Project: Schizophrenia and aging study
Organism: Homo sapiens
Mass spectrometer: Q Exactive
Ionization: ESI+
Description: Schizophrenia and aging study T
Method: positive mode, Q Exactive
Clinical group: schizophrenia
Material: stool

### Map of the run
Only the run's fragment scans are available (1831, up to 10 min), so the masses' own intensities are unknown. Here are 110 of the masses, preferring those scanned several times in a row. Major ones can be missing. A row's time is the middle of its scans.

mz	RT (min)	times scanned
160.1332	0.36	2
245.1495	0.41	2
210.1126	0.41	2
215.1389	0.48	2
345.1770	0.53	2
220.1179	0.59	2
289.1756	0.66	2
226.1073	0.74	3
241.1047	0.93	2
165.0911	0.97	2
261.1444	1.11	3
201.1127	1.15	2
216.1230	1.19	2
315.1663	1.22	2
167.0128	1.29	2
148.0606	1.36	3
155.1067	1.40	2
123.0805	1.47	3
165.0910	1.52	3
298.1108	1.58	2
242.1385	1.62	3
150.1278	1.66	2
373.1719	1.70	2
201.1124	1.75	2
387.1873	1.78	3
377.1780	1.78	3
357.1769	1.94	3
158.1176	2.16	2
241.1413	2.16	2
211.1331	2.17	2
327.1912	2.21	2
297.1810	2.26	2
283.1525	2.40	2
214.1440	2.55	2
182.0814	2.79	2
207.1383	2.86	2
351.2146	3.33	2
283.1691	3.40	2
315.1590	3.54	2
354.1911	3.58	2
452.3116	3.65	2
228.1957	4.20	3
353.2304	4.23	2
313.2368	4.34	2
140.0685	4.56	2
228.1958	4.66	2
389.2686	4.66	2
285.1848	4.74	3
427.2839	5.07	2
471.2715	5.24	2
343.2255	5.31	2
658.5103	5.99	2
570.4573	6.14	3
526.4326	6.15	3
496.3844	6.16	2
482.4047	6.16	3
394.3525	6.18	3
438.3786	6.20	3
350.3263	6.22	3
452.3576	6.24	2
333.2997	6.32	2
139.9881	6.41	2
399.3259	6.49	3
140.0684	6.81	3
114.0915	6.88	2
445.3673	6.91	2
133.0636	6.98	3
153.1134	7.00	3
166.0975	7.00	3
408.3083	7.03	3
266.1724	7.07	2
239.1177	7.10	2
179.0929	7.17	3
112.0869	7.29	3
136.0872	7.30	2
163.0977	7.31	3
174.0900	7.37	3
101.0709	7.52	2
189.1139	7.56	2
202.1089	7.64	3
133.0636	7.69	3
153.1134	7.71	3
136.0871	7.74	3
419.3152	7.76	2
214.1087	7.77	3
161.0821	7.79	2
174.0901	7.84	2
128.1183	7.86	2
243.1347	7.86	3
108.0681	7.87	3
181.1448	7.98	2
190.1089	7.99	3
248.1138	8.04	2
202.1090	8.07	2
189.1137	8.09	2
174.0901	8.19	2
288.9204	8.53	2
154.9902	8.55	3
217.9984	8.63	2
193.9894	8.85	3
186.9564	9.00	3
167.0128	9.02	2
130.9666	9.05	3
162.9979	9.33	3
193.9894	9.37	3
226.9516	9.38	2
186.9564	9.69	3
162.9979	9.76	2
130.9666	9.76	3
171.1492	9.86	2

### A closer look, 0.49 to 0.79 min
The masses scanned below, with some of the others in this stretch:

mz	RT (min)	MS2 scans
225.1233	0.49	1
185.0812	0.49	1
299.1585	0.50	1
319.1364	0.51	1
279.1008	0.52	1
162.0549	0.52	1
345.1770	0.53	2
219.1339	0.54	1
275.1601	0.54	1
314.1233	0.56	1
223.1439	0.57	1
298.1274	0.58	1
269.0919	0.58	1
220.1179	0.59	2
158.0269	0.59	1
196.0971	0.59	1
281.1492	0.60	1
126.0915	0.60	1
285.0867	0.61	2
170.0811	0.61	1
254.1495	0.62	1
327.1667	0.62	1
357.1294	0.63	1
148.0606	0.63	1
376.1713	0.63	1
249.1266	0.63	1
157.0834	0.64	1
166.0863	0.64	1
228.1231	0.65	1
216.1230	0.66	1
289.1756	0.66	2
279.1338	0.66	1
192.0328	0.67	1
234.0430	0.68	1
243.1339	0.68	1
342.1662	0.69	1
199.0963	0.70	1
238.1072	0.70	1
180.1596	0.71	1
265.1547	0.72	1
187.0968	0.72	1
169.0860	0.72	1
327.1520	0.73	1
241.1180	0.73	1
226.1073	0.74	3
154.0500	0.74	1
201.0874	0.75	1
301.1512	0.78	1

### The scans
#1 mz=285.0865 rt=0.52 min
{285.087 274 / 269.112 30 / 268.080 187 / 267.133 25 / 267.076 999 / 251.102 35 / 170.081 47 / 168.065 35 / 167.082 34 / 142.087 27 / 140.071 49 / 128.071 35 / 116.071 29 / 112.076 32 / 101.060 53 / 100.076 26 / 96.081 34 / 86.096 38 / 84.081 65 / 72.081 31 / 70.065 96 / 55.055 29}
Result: Tentative composition C15H13N2O4+. A better scan would help confirm this. (p = 0.76).
Peak formulas, by exact mass:
267.076 C15H11N2O3+
285.087 C15H13N2O4+ (precursor)

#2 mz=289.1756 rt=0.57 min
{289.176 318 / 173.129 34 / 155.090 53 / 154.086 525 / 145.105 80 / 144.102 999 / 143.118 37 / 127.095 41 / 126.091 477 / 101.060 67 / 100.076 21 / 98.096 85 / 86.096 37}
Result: Ion C13H25N2O5+, likely [M+H]+ of C13H24N2O5; structure open. (p = 0.96). Likely class: Carboxylic acids and derivatives.
Peak formulas, by exact mass:
98.096 C6H12N+
101.060 C5H9O2+
126.091 C7H12NO+
144.102 C7H14NO2+
154.086 C8H12NO2+
289.176 C13H25N2O5+ (precursor)

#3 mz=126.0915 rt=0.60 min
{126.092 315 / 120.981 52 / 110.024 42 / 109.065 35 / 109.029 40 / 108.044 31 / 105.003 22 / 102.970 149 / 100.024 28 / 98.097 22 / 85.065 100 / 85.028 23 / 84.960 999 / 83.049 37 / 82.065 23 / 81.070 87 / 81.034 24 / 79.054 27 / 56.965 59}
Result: The ion is C7H12NO+. Much of the strong signal is not assigned to this ion.

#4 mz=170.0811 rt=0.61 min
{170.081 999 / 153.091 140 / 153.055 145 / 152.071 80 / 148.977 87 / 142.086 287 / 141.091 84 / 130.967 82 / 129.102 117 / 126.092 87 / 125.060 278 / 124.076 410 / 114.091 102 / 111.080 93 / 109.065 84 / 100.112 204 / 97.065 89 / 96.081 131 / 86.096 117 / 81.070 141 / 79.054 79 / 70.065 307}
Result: The ion is C8H12NO3+. (p = 0.99).
Peak formulas, by exact mass:
70.065 C4H8N+
79.054 C6H7+
81.070 C6H9+
86.096 C5H12N+
96.081 C6H10N+
97.065 C6H9O+
109.065 C7H9O+
111.080 C7H11O+
114.091 C6H12NO+
124.076 C7H10NO+
125.060 C7H9O2+
126.092 C7H12NO+
142.086 C7H12NO2+
152.071 C8H10NO2+
153.055 C8H9O3+
170.081 C8H12NO3+ (precursor)

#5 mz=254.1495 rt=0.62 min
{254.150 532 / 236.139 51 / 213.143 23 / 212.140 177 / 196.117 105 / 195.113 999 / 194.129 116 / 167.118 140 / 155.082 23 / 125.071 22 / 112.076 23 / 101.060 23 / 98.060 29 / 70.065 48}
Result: The ion is C12H20N3O3+. (p = 0.99). Likely class: Carboxylic acids and derivatives.
Peak formulas, by exact mass:
70.065 C4H8N+
167.118 C9H15N2O+
194.129 C10H16N3O+
195.113 C10H15N2O2+
212.140 C10H18N3O2+
236.139 C12H18N3O2+
254.150 C12H20N3O3+ (precursor)

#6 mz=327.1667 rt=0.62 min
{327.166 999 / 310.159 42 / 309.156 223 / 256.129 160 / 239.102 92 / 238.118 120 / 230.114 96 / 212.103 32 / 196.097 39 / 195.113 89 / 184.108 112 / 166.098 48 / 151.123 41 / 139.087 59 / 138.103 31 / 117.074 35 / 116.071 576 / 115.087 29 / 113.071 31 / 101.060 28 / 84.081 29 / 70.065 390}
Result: Ion C14H23N4O5+, likely [M+H]+ of C14H22N4O5; structure open. (p = 0.77).
Peak formulas, by exact mass:
70.065 C4H8N+
84.081 C5H10N+
101.060 C5H9O2+
113.071 C5H9N2O+
115.087 C5H11N2O+
116.071 C5H10NO2+
138.103 C7H12N3+
139.087 C7H11N2O+
151.123 C9H15N2+
166.098 C8H12N3O+
184.108 C8H14N3O2+
195.113 C10H15N2O2+
196.097 C10H14NO3+
212.103 C9H14N3O3+
230.114 C9H16N3O4+
238.118 C11H16N3O3+
239.102 C11H15N2O4+
256.129 C11H18N3O4+
309.156 C14H21N4O4+
327.166 C14H23N4O5+ (precursor)

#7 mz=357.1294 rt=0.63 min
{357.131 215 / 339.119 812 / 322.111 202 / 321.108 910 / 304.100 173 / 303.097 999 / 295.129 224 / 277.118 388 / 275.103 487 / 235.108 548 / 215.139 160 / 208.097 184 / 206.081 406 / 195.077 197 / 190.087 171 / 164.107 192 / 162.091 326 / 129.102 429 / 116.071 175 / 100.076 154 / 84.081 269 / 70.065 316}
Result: Tentative composition C15H21N2O8+. (p = 0.82).
Peak formulas, by exact mass:
70.065 C4H8N+
84.081 C5H10N+
100.076 C5H10NO+
116.071 C5H10NO2+
129.102 C6H13N2O+
162.091 C10H12NO+
164.107 C10H14NO+
190.087 C11H12NO2+
195.077 C9H11N2O3+
206.081 C11H12NO3+
208.097 C11H14NO3+
235.108 C12H15N2O3+
275.103 C14H15N2O4+
277.118 C14H17N2O4+
295.129 C14H19N2O5+
303.097 C15H15N2O5+
321.108 C15H17N2O6+
339.119 C15H19N2O7+
357.131 C15H21N2O8+ (precursor)

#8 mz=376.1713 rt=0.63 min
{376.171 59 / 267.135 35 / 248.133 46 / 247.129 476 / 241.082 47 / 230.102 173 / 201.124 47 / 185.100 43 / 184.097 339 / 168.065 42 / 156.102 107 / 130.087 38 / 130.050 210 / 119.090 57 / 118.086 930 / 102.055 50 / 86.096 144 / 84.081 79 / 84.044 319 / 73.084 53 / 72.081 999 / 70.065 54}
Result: Ion C15H26N3O8+, likely [M+H]+ of C15H25N3O8; structure open. (p = 0.97). Likely class: Carboxylic acids and derivatives.
Peak formulas, by exact mass:
70.065 C4H8N+
72.081 C4H10N+
84.044 C4H6NO+
84.081 C5H10N+
86.096 C5H12N+
102.055 C4H8NO2+
118.086 C5H12NO2+
130.050 C5H8NO3+
156.102 C8H14NO2+
168.065 C8H10NO3+
184.097 C9H14NO3+
201.124 C9H17N2O3+
230.102 C10H16NO5+
241.082 C10H13N2O5+
247.129 C10H19N2O5+
376.171 C15H26N3O8+ (precursor)
Ranked candidates for C15H25N3O8 [M+H]+:
CC(C)C(NC(=O)CCC(NC(=O)CCC(N)C(=O)O)C(=O)O)C(=O)O (in silico): 0.19
not listed: 0.81

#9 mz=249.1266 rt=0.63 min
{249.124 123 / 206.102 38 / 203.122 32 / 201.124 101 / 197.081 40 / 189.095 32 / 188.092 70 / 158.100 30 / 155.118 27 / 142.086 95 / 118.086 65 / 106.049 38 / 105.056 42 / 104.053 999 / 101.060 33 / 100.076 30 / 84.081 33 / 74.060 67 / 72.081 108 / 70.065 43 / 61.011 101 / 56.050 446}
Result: Level 3: C10H20N2O3S | [M+H]+ | met-val or isomer | CSCCC(N)C(=O)NC(C(=O)O)C(C)C. Compound class: Organic acids and derivatives / Carboxylic acids and derivatives.
Peak formulas, by exact mass:
56.050 C3H6N+
61.011 C2H5S+
70.065 C4H8N+
72.081 C4H10N+
74.060 C3H8NO+
84.081 C5H10N+
104.053 C4H10NS+
118.086 C5H12NO2+
155.118 C8H15N2O+
158.100 C8H16NS+
201.124 C9H17N2O3+
203.122 C9H19N2OS+

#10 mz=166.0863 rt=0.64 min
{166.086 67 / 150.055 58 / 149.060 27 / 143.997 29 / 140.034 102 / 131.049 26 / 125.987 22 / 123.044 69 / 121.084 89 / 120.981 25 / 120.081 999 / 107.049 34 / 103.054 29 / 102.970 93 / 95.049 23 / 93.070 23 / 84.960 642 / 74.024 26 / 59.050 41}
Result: The ion is C9H12NO2+. Possibly formed in the source. (p = 1.00).
Peak formulas, by exact mass:
59.050 C3H7O+
120.081 C8H10N+
123.044 C7H7O2+
150.055 C8H8NO2+
166.086 C9H12NO2+ (precursor)

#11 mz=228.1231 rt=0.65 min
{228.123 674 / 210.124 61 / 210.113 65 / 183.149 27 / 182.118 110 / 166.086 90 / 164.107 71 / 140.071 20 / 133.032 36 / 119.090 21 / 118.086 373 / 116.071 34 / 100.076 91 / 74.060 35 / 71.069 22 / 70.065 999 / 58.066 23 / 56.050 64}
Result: Ion C11H18NO4+, likely [M+H]+ of C11H17NO4; structure open. (p = 0.95).
Peak formulas, by exact mass:
56.050 C3H6N+
70.065 C4H8N+
100.076 C5H10NO+
118.086 C5H12NO2+
164.107 C10H14NO+
166.086 C9H12NO2+
182.118 C10H16NO2+
210.113 C11H16NO3+
228.123 C11H18NO4+ (precursor)
Ranked candidates for C11H17NO4 [M+H]+:
3-[2-(2-Hydroxyphenoxy)ethylamino]propane-1,2-diol, OCC(O)CNCCOc1ccccc1O: 0.33
2-[2-hydroxy-3-(2-hydroxyethylamino)propoxy]phenol, OCCNCC(O)COc1ccccc1O: 0.03
not listed: 0.64

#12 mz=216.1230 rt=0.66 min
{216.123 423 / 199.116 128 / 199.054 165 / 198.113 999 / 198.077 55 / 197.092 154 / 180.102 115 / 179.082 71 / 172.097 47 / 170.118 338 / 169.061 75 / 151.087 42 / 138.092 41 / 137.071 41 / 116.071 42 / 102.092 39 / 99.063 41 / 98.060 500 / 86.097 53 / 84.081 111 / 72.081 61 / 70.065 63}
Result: Ion C10H18NO4+, likely [M+H]+ of C10H17NO4; structure open. (p = 0.85).
Peak formulas, by exact mass:
70.065 C4H8N+
72.081 C4H10N+
84.081 C5H10N+
86.097 C5H12N+
98.060 C5H8NO+
116.071 C5H10NO2+
138.092 C8H12NO+
170.118 C9H16NO2+
172.097 C8H14NO3+
180.102 C10H14NO2+
198.113 C10H16NO3+
216.123 C10H18NO4+ (precursor)

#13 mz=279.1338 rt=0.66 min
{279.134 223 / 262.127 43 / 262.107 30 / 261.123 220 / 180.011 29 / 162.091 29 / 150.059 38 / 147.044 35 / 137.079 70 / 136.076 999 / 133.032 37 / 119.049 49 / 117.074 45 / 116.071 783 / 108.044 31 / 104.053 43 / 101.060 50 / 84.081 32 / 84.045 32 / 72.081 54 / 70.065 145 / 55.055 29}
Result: Formula C14H18N2O4, ion [M+H]+. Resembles tyrosyl-proline (NC(Cc1ccc(O)cc1)C(=O)N1CCCC1C(=O)O) but not peak for peak; possibly an isomer. Belongs to Organic acids and derivatives > Carboxylic acids and derivatives.
Peak formulas, by exact mass:
70.065 C4H8N+
72.081 C4H10N+
84.045 C4H6NO+
84.081 C5H10N+
116.071 C5H10NO2+
119.049 C8H7O+
136.076 C8H10NO+
147.044 C9H7O2+
262.107 C14H16NO4+
279.134 C14H19N2O4+ (precursor)

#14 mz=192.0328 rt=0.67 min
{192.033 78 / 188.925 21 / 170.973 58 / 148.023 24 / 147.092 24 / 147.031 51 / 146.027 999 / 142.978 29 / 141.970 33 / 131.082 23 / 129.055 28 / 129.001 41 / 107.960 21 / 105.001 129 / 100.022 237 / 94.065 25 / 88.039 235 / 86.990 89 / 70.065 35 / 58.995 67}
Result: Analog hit: a known compound | O=C(O)CC(NCCS)C(=O)O | [M+H]+ | delta -2.0157 | -H2. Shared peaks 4, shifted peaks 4. Formula C6H9NO4S, [M+H]+. Suggests two fewer hydrogens (one more ring or double bond). The scaffold is a hypothesis.
Peak formulas, by exact mass:
58.995 C2H3S+
86.990 C3H3OS+
88.039 C3H6NO2+
100.022 C4H6NS+
105.001 C3H5O2S+
129.001 C5H5O2S+
146.027 C5H8NO2S+
192.033 C6H10NO4S+ (precursor)

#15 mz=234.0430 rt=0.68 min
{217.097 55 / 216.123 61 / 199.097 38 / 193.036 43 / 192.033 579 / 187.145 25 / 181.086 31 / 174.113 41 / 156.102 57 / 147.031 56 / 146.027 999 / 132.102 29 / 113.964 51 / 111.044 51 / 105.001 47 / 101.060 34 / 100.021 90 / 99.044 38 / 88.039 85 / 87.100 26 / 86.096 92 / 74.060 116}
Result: Ion C8H12NO5S+, likely [M+H]+ of C8H11NO5S; structure open. (p = 0.94). Likely class: Carboxylic acids and derivatives.
Peak formulas, by exact mass:
74.060 C3H8NO+
86.096 C5H12N+
88.039 C3H6NO2+
100.021 C4H6NS+
105.001 C3H5O2S+
111.044 C6H7O2+
113.964 C3NO2S+
146.027 C5H8NO2S+
192.033 C6H10NO4S+
Ranked candidates for C8H11NO5S [M+H]+:
3-acetyl-2-methyl-1,3-thiazolidine-2,4-dicarboxylic acid, CC(=O)N1C(C(=O)O)CSC1(C)C(=O)O: 0.50
COC(=O)C1CSC(C(=O)O)N1C(C)=O: 0.04
2-acetamido-3-[(E)-2-carboxyethenyl]sulfanylpropanoic acid, CC(=O)NC(CSC=CC(=O)O)C(=O)O: 0.03
3-acetylsulfanyl-2-(2-oxopropanoylamino)propanoic acid, CC(=O)SCC(NC(=O)C(C)=O)C(=O)O: 0.03
not listed: 0.40

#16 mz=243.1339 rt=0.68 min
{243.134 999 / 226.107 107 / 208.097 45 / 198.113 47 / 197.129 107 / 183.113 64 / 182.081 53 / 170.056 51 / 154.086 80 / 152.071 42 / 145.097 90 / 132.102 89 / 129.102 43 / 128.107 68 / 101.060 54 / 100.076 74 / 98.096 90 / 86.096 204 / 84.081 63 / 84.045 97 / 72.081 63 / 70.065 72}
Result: Ion C11H19N2O4+, likely [M+H]+ of C11H18N2O4; structure open. (p = 0.84).
Peak formulas, by exact mass:
70.065 C4H8N+
72.081 C4H10N+
84.045 C4H6NO+
84.081 C5H10N+
86.096 C5H12N+
98.096 C6H12N+
100.076 C5H10NO+
101.060 C5H9O2+
128.107 C7H14NO+
129.102 C6H13N2O+
132.102 C6H14NO2+
145.097 C6H13N2O2+
152.071 C8H10NO2+
154.086 C8H12NO2+
182.081 C9H12NO3+
183.113 C9H15N2O2+
197.129 C10H17N2O2+
198.113 C10H16NO3+
208.097 C11H14NO3+
226.107 C11H16NO4+
243.134 C11H19N2O4+ (precursor)

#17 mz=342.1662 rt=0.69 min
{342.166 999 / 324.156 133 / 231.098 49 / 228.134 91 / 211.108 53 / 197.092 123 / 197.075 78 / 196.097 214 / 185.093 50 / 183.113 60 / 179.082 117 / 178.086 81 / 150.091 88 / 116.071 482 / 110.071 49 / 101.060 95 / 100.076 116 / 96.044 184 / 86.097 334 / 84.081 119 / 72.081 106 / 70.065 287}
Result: Losses from the precursor: H2O to 324.156. Candidate ion formulas, none certain: C15H24N3O6+ 0.77. Top candidate: [M+H]+ of C15H23N3O6. If C15H24N3O6+: fragment formulas: 324.156 C15H22N3O5+, 231.098 C9H15N2O5+, 228.134 C10H18N3O3+, 211.108 C10H15N2O3+, 197.092 C9H13N2O3+, 196.097 C10H14NO3+, 185.093 C8H13N2O3+, 183.113 C9H15N2O2+, 179.082 C9H11N2O2+, 178.086 C10H12NO2+, 150.091 C9H12NO+, 116.071 C5H10NO2+, 110.071 C5H8N3+, 101.060 C5H9O2+, 100.076 C5H10NO+, 96.044 C5H6NO+, 86.097 C5H12N+, 84.081 C5H10N+, 72.081 C4H10N+, 70.065 C4H8N+.

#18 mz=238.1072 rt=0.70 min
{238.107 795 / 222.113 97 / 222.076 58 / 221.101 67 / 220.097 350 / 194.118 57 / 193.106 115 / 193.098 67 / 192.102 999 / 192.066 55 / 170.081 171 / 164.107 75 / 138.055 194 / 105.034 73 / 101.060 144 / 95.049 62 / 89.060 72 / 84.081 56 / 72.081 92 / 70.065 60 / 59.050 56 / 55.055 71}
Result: Ion C12H16NO4+, likely [M+H]+ of C12H15NO4; structure open. (p = 0.95).
Peak formulas, by exact mass:
55.055 C4H7+
59.050 C3H7O+
70.065 C4H8N+
72.081 C4H10N+
84.081 C5H10N+
89.060 C4H9O2+
95.049 C6H7O+
101.060 C5H9O2+
105.034 C7H5O+
138.055 C7H8NO2+
164.107 C10H14NO+
170.081 C8H12NO3+
192.066 C10H10NO3+
192.102 C11H14NO2+
194.118 C11H16NO2+
220.097 C12H14NO3+
222.076 C11H12NO4+
238.107 C12H16NO4+ (precursor)

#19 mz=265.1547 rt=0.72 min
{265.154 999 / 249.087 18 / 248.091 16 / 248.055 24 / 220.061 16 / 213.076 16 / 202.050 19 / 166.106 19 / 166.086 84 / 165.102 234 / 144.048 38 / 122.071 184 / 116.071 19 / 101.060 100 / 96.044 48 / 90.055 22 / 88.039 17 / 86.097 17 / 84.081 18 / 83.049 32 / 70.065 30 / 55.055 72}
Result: The ion is C14H21N2O3+. (p = 0.99).
Peak formulas, by exact mass:
55.055 C4H7+
70.065 C4H8N+
83.049 C5H7O+
84.081 C5H10N+
86.097 C5H12N+
88.039 C3H6NO2+
90.055 C3H8NO2+
96.044 C5H6NO+
101.060 C5H9O2+
116.071 C5H10NO2+
165.102 C9H13N2O+
166.086 C9H12NO2+
265.154 C14H21N2O3+ (precursor)

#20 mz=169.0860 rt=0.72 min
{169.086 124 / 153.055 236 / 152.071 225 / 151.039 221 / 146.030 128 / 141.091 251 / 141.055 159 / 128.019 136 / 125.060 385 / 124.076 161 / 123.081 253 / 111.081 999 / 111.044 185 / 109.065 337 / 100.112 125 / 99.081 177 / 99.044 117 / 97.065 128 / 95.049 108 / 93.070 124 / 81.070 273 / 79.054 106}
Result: The ion is C9H13O3+. (p = 0.99).
Peak formulas, by exact mass:
79.054 C6H7+
81.070 C6H9+
93.070 C7H9+
95.049 C6H7O+
97.065 C6H9O+
99.044 C5H7O2+
99.081 C6H11O+
109.065 C7H9O+
111.044 C6H7O2+
111.081 C7H11O+
123.081 C8H11O+
125.060 C7H9O2+
141.055 C7H9O3+
141.091 C8H13O2+
153.055 C8H9O3+
169.086 C9H13O3+ (precursor)

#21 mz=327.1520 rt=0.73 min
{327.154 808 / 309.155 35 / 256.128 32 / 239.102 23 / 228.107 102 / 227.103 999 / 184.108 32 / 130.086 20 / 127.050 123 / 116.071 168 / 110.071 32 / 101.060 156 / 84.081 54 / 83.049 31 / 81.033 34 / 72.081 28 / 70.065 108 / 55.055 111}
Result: By mass alone: 127.050 C5H7N2O2+, 116.071 C5H10NO2+, 101.060 C5H9O2+, 84.081 C5H10N+, 70.065 C4H8N+, 55.055 C4H7+.

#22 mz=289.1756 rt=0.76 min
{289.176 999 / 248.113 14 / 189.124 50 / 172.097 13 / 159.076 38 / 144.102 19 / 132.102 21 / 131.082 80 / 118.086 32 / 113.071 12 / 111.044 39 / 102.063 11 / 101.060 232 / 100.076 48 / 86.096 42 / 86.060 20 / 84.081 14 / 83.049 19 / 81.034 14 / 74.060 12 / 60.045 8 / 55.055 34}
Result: The ion is C13H25N2O5+. (p = 1.00).
Peak formulas, by exact mass:
55.055 C4H7+
74.060 C3H8NO+
81.034 C5H5O+
83.049 C5H7O+
84.081 C5H10N+
86.060 C4H8NO+
86.096 C5H12N+
100.076 C5H10NO+
101.060 C5H9O2+
111.044 C6H7O2+
113.071 C5H9N2O+
118.086 C5H12NO2+
131.082 C5H11N2O2+
132.102 C6H14NO2+
144.102 C7H14NO2+
159.076 C6H11N2O3+
172.097 C8H14NO3+
189.124 C8H17N2O3+
289.176 C13H25N2O5+ (precursor)

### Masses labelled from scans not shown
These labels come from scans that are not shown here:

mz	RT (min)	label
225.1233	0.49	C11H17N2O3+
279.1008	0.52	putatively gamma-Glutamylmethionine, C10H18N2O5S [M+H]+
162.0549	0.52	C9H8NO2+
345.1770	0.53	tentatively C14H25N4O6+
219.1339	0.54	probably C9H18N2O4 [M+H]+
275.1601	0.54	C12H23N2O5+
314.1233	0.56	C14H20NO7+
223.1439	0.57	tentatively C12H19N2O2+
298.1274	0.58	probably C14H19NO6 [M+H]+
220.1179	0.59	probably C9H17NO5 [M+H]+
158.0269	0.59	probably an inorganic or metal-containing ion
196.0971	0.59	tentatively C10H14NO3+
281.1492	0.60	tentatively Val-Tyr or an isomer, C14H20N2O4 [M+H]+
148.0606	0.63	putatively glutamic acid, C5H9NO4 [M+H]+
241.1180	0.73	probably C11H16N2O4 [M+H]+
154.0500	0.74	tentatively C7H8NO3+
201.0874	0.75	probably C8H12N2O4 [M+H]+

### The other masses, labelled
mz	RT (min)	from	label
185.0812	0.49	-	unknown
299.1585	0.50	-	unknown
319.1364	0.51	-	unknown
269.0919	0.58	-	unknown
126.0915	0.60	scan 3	probably C7H12NO+ (the spectrum may be mixed)
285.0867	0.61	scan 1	tentatively C15H13N2O4+
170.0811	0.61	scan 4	C8H12NO3+
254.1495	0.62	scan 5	C12H20N3O3+
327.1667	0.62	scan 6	probably C14H22N4O5 [M+H]+
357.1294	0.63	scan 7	tentatively C15H21N2O8+
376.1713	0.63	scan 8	probably C15H25N3O8 [M+H]+
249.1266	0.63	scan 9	tentatively met-val or an isomer, C10H20N2O3S [M+H]+
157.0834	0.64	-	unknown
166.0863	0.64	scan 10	C9H12NO2+
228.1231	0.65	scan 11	probably C11H17NO4 [M+H]+
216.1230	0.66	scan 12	probably C10H17NO4 [M+H]+
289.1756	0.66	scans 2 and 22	probably C13H24N2O5 [M+H]+
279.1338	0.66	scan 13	tentatively tyrosyl-proline or an isomer, C14H18N2O4 [M+H]+
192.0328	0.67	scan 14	probably C6H9NO4S [M+H]+
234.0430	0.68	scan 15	probably C8H11NO5S [M+H]+
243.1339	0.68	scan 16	probably C11H18N2O4 [M+H]+
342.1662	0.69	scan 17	unknown
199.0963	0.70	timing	probably [M+H-NH3]+ of the molecule that gives 216.1230 (C10H17NO4)
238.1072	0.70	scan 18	probably C12H15NO4 [M+H]+
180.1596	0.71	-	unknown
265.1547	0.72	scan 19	C14H21N2O3+
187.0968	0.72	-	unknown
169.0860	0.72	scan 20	C9H13O3+
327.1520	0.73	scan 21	unknown
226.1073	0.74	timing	probably [M+H-NH3]+ of the molecule that gives 243.1339 (C11H18N2O4)
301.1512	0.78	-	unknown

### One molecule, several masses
- At 0.66 min, 2 masses probably come from one molecule, C10H17NO4: 216.1230 [M+H]+ and 199.0963 [M+H-NH3]+.
- At 0.68 min, 2 masses probably come from one molecule, C11H18N2O4: 243.1339 [M+H]+ and 226.1073 [M+H-NH3]+.